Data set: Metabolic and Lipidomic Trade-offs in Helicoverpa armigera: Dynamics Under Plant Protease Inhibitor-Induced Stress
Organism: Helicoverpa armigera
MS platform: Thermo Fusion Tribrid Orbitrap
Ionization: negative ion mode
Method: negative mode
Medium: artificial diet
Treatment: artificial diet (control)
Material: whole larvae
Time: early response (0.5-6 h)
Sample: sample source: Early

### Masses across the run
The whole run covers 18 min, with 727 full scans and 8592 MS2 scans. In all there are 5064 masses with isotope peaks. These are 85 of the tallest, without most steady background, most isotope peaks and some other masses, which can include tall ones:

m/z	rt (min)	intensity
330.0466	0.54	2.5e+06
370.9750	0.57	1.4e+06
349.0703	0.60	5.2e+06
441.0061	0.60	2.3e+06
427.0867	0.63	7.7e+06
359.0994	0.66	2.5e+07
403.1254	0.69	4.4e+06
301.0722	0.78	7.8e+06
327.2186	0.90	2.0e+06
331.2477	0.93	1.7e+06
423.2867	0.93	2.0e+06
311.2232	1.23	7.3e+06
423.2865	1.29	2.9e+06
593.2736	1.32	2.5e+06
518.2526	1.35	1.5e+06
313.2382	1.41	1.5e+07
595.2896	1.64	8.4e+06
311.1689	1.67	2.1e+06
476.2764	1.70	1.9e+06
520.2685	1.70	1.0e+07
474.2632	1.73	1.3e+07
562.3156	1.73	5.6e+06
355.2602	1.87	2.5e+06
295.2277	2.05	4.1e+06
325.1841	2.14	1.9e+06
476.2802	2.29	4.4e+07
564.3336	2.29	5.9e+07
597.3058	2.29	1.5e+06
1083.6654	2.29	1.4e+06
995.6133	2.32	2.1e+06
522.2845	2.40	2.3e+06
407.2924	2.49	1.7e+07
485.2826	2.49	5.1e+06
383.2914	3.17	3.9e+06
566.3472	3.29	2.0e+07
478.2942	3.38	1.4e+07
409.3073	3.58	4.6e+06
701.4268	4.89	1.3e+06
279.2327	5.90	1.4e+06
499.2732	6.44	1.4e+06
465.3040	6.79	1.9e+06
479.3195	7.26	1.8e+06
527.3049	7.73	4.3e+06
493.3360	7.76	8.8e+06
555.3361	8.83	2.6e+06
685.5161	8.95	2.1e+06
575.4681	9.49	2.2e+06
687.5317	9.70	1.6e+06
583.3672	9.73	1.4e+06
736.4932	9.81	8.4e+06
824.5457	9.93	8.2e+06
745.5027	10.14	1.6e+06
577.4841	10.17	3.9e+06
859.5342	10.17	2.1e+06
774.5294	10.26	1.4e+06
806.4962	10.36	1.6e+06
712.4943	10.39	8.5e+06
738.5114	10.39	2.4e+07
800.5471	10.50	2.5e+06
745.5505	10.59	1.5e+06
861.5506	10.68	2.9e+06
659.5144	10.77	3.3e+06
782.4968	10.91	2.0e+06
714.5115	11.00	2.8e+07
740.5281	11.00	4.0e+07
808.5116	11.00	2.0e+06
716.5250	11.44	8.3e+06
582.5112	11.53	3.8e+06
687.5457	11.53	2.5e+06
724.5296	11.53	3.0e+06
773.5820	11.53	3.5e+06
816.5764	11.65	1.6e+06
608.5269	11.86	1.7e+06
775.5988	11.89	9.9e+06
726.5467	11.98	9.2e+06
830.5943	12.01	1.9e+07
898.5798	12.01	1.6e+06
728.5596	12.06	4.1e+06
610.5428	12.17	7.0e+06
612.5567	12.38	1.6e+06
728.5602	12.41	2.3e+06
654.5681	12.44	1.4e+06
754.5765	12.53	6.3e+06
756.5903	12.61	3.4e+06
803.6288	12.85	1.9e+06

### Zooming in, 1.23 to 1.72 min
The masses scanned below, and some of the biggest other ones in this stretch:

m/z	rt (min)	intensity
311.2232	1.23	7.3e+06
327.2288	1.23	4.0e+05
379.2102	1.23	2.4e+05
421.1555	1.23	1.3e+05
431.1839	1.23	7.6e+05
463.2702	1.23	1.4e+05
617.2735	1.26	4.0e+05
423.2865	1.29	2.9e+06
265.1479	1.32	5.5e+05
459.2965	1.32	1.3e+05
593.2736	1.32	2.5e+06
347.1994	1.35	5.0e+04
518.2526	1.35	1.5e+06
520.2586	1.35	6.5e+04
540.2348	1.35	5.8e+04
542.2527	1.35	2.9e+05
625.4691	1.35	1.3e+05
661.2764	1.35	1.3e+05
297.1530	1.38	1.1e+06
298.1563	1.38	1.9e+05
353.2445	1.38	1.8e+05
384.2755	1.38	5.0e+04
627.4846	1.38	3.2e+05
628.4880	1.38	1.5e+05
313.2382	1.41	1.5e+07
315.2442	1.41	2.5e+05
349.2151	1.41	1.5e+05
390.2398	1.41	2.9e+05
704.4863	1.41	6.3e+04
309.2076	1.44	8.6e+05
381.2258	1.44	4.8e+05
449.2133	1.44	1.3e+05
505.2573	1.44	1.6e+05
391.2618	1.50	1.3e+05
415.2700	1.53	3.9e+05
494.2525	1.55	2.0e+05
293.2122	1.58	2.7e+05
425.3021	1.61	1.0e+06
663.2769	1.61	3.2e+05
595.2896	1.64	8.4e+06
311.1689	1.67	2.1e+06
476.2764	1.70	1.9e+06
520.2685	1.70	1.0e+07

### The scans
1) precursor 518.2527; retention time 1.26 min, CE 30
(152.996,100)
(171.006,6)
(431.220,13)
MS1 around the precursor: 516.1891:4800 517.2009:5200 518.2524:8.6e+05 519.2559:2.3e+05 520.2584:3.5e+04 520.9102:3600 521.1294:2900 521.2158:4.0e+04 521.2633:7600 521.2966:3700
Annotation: [M-H]- of LPS 18:3, C24H42NO9P.
Peaks:
  m/z 152.996 C3H6O5P-
  m/z 171.006 C3H8O6P-
  m/z 431.220 C21H36O7P-

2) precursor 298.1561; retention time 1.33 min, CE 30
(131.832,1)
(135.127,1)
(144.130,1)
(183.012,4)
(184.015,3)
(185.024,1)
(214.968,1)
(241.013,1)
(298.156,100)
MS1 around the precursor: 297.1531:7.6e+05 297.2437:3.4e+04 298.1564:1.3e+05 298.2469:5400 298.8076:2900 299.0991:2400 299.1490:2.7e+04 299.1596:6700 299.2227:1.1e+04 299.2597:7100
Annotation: Ion formula C16H25O3S-; adduct and structure open. What was isolated is the M+1 isotope of that ion.

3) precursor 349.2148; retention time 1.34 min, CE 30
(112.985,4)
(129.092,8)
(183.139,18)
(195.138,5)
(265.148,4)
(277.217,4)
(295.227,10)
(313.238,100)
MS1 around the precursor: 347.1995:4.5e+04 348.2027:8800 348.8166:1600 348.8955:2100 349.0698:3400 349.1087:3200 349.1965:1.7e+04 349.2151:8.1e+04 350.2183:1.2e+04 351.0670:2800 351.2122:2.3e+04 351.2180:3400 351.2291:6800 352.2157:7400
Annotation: Tentatively the lipid FA 18:1;O2 (C18H34O4, [M+Cl]-).
Peaks:
  m/z 129.092 C7H13O2-
  m/z 183.139 C11H19O2-
  m/z 277.217 C18H29O2-
  m/z 295.227 C18H31O3-
  m/z 313.238 C18H33O4-

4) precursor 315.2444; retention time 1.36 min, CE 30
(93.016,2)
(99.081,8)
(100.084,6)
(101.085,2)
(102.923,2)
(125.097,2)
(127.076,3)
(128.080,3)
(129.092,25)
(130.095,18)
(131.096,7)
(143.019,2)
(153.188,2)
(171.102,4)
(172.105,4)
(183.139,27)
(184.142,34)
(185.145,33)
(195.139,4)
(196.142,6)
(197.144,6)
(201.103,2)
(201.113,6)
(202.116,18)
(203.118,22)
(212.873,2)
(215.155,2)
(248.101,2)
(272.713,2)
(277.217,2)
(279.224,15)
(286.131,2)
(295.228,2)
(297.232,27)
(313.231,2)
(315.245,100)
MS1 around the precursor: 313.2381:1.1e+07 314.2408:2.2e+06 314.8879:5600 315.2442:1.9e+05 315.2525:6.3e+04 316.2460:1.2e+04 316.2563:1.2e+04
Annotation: Neutral losses: 2 H2O to 279.224.

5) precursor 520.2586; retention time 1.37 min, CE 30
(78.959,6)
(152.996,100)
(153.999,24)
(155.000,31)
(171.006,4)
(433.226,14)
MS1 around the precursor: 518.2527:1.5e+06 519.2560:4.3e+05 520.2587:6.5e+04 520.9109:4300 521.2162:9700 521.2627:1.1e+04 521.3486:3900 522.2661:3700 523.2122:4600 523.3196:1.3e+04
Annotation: Tentatively the lipid LPS 18:3 (C24H42NO9P, [M-H]-). What was isolated is the M+2 isotope of that ion.

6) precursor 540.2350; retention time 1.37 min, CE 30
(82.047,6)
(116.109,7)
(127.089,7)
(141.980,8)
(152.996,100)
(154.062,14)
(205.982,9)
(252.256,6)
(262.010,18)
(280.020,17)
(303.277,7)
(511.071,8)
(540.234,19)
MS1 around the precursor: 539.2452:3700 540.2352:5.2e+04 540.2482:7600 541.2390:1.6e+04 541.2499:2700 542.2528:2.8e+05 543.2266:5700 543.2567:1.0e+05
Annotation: Elutes with scan 1, and together they fit one molecule, C24H42NO9P, as [M-H]- there and [M+Na-2H]- here. The ion is then C24H40NNaO9P-.
Peaks:
  m/z 262.010 C6H10NNaO7P-
  m/z 280.020 C6H12NNaO8P-
  m/z 540.234 C24H40NNaO9P- (precursor)

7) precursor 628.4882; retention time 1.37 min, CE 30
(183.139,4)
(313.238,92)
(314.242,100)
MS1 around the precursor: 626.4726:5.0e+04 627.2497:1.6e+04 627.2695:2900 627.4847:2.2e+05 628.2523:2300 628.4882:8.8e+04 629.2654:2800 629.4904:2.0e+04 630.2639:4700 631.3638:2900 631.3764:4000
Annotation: Ion formula C36H67O8-; adduct and structure open. What was isolated is the M+1 isotope of that ion.

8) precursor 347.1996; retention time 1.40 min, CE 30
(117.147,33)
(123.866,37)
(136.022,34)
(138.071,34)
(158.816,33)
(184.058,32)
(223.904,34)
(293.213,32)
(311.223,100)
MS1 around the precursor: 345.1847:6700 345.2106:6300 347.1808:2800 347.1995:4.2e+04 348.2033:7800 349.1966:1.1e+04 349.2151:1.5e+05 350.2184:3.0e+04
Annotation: Best ion formula, uncertain: C18H32ClO4-. Much of the strong signal is not assigned to this ion.

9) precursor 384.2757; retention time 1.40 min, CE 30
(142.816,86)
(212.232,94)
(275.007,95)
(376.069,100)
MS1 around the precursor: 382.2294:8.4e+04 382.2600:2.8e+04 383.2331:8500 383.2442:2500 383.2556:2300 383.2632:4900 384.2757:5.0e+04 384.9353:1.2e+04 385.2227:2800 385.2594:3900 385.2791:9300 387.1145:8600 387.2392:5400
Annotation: Best ion formula, uncertain: C21H38NO5-. Much of the strong signal is not assigned to this ion.

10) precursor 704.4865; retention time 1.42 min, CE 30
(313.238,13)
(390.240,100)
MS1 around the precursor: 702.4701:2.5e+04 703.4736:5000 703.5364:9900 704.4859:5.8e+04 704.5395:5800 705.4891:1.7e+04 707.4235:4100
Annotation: Tentatively the lipid PE O-30:2 (C35H68NO7P, [M+CH3COO]-).
Peaks:
  m/z 313.238 C18H33O4-
  m/z 390.240 C19H37NO5P-

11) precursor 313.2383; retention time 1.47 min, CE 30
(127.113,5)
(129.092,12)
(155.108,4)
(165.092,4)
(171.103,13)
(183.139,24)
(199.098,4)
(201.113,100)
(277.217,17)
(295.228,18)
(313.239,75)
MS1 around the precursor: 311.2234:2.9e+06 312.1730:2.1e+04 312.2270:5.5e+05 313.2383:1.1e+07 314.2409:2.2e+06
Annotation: Comes out with scan 3, and the two masses fit one molecule, C18H34O4, as [M+Cl]- there and [M-H]- here. The ion is then C18H33O4-.
Peaks:
  m/z 127.113 C8H15O-
  m/z 129.092 C7H13O2-
  m/z 155.108 C9H15O2-
  m/z 165.092 C10H13O2-
  m/z 171.103 C9H15O3-
  m/z 183.139 C11H19O2-
  m/z 199.098 C10H15O4-
  m/z 201.113 C10H17O4-
  m/z 277.217 C18H29O2-
  m/z 295.228 C18H31O3-
  m/z 313.239 C18H33O4- (precursor)

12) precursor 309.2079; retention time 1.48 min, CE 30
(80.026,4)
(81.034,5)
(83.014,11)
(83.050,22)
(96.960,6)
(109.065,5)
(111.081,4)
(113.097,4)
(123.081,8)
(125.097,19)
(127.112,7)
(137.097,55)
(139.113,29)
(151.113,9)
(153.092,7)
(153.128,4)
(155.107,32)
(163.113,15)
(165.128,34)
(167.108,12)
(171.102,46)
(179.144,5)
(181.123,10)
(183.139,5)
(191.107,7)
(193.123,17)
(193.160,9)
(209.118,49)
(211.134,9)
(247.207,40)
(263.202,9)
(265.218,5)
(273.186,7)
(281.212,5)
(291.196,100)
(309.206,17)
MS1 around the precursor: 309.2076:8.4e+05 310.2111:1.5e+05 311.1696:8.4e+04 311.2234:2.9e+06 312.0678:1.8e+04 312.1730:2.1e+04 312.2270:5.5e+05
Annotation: Ion formula C18H29O4-; adduct and structure open.
Peaks:
  m/z 81.034 C5H5O-
  m/z 83.014 C4H3O2-
  m/z 83.050 C5H7O-
  m/z 109.065 C7H9O-
  m/z 111.081 C7H11O-
  m/z 113.097 C7H13O-
  m/z 123.081 C8H11O-
  m/z 125.097 C8H13O-
  m/z 127.112 C8H15O-
  m/z 137.097 C9H13O-
  m/z 139.113 C9H15O-
  m/z 151.113 C10H15O-
  m/z 153.092 C9H13O2-
  m/z 153.128 C10H17O-
  m/z 155.107 C9H15O2-
  m/z 163.113 C11H15O-
  m/z 165.128 C11H17O-
  m/z 167.108 C10H15O2-
  m/z 171.102 C9H15O3-
  m/z 179.144 C12H19O-
  m/z 181.123 C11H17O2-
  m/z 183.139 C11H19O2-
  m/z 191.107 C12H15O2-
  m/z 193.123 C12H17O2-
  m/z 193.160 C13H21O-
  m/z 209.118 C12H17O3-
  m/z 211.134 C12H19O3-
  m/z 247.207 C17H27O-
  m/z 263.202 C17H27O2-
  m/z 265.218 C17H29O2-
  m/z 273.186 C18H25O2-
  m/z 281.212 C17H29O3-
  m/z 291.196 C18H27O3-
  m/z 309.206 C18H29O4- (precursor)

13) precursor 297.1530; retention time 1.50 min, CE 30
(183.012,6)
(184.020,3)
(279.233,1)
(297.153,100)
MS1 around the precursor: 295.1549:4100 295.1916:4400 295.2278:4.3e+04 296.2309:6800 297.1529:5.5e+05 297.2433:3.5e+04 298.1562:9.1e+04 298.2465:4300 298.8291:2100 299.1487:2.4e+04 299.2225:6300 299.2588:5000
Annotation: C16H25O3S-; most likely C16H26O3S as [M-H]-. No structure assigned. Class: Benzene and substituted derivatives.
Candidates for C16H26O3S [M-H]-, with the chance of each:
  4-decylbenzenesulfonic acid, CCCCCCCCCCc1ccc(S(=O)(=O)O)cc1 0.28
  4-decan-3-ylbenzenesulfonic acid, CCCCCCCC(CC)c1ccc(S(=O)(=O)O)cc1 0.05
  4-(7-methylnonan-3-yl)benzenesulfonic acid, CCC(C)CCCC(CC)c1ccc(S(=O)(=O)O)cc1 0.04
  4-decan-2-ylbenzenesulfonic acid, CCCCCCCCC(C)c1ccc(S(=O)(=O)O)cc1 0.03
  other 0.60
Peaks:
  m/z 183.012 C8H7O3S-
  m/z 184.020 C8H8O3S-•
  m/z 297.153 C16H25O3S- (precursor)

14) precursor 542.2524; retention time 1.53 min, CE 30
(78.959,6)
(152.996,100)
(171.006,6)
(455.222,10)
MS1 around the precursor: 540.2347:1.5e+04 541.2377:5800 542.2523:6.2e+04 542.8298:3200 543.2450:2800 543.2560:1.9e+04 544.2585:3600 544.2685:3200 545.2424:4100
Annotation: Tentatively the lipid LPS 20:5 (C26H42NO9P, [M-H]-).
Peaks:
  m/z 78.959 O3P-
  m/z 152.996 C3H6O5P-
  m/z 171.006 C3H8O6P-

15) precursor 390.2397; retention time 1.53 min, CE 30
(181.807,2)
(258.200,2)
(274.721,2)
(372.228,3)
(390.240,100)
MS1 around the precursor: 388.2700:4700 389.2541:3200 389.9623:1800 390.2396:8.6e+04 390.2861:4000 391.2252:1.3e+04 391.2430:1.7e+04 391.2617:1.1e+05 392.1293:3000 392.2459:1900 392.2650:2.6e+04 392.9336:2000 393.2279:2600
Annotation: Best ion formula, uncertain: C21H32N3O4-.
Peaks:
  m/z 258.200 C18H26O-•
  m/z 372.228 C21H30N3O3-
  m/z 390.240 C21H32N3O4- (precursor)

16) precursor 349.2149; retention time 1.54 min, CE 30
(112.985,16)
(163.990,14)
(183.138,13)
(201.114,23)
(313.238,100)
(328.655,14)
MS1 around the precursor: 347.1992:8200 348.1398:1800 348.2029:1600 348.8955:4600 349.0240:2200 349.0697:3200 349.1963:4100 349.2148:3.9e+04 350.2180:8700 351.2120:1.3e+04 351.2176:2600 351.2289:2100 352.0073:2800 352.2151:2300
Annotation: Tentatively the lipid FA 18:1;O2 (C18H34O4, [M+Cl]-).
Peaks:
  m/z 201.114 C10H17O4-
  m/z 313.238 C18H33O4-

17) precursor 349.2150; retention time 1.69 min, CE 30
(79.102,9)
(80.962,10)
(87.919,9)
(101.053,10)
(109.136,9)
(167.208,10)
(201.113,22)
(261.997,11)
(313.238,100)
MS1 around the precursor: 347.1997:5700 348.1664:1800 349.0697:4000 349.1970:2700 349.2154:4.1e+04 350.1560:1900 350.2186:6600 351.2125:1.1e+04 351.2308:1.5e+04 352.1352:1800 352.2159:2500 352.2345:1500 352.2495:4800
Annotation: Best ion formula, uncertain: C18H34ClO4-. A better scan would help confirm this.
Peaks:
  m/z 201.113 C10H17O4-
  m/z 313.238 C18H33O4-

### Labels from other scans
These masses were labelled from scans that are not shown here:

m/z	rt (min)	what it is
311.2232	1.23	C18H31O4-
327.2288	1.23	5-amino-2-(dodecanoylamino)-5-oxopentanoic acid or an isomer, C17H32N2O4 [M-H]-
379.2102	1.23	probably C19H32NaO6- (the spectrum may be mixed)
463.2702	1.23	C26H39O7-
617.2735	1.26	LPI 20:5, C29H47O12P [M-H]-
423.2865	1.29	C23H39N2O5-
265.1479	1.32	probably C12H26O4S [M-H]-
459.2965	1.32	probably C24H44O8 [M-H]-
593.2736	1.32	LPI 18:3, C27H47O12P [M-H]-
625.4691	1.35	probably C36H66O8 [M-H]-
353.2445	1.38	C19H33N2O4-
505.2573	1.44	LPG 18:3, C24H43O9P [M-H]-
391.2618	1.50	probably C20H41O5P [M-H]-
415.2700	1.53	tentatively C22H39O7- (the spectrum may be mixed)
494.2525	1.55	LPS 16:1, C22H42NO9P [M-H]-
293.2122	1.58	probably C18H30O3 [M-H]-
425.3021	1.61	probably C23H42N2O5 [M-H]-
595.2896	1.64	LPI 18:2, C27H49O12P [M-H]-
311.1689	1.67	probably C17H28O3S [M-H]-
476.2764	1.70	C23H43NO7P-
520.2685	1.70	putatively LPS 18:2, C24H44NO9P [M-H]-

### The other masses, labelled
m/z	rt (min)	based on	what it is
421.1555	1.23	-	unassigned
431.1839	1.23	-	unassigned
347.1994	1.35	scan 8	tentatively C18H32ClO4- (the spectrum may be mixed)
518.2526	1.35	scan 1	LPS 18:3, C24H42NO9P [M-H]-
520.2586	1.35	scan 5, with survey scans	probably an isotope peak of 518.2526
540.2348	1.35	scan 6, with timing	probably [M+Na-2H]- of the molecule that gives 518.2526 (LPS 18:3)
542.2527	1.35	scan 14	tentatively LPS 20:5, C26H42NO9P [M-H]-
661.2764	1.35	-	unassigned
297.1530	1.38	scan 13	probably C16H26O3S [M-H]-
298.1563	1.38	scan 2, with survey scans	probably an isotope peak of 297.1530
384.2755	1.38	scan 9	tentatively C21H38NO5- (the spectrum may be mixed)
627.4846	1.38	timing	probably [2M-H]- of the molecule that gives 349.2151 (tentatively FA 18:1;O2)
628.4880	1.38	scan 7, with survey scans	probably an isotope peak of 627.4846
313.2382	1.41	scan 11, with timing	probably [M-H]- of the molecule that gives 349.2151 (tentatively FA 18:1;O2)
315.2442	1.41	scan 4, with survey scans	probably an isotope peak of 313.2382
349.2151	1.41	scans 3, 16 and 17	tentatively FA 18:1;O2, C18H34O4 [M+Cl]-
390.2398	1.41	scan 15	tentatively C21H32N3O4-
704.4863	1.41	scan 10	tentatively PE O-30:2, C35H68NO7P [M+CH3COO]-
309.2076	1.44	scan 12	C18H29O4-
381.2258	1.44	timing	probably [M-H+HCOONa]- of the molecule that gives 349.2151 (tentatively FA 18:1;O2)
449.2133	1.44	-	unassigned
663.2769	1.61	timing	probably [M-H+HCOONa]- of the molecule that gives 595.2896 (LPI 18:2)

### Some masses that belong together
- At 1.35 min, 2 masses probably come from one molecule, LPS 18:3 (C24H42NO9P): 518.2526 [M-H]- and 540.2348 [M+Na-2H]-.
- At 1.41 min, 4 masses probably come from one molecule, tentatively FA 18:1;O2 (C18H34O4): 349.2151 [M+Cl]-, 313.2382 [M-H]-, 381.2258 [M-H+HCOONa]- and 627.4846 [2M-H]-.
- At 1.64 min, 2 masses probably come from one molecule, LPI 18:2 (C27H49O12P): 595.2896 [M-H]- and 663.2769 [M-H+HCOONa]-.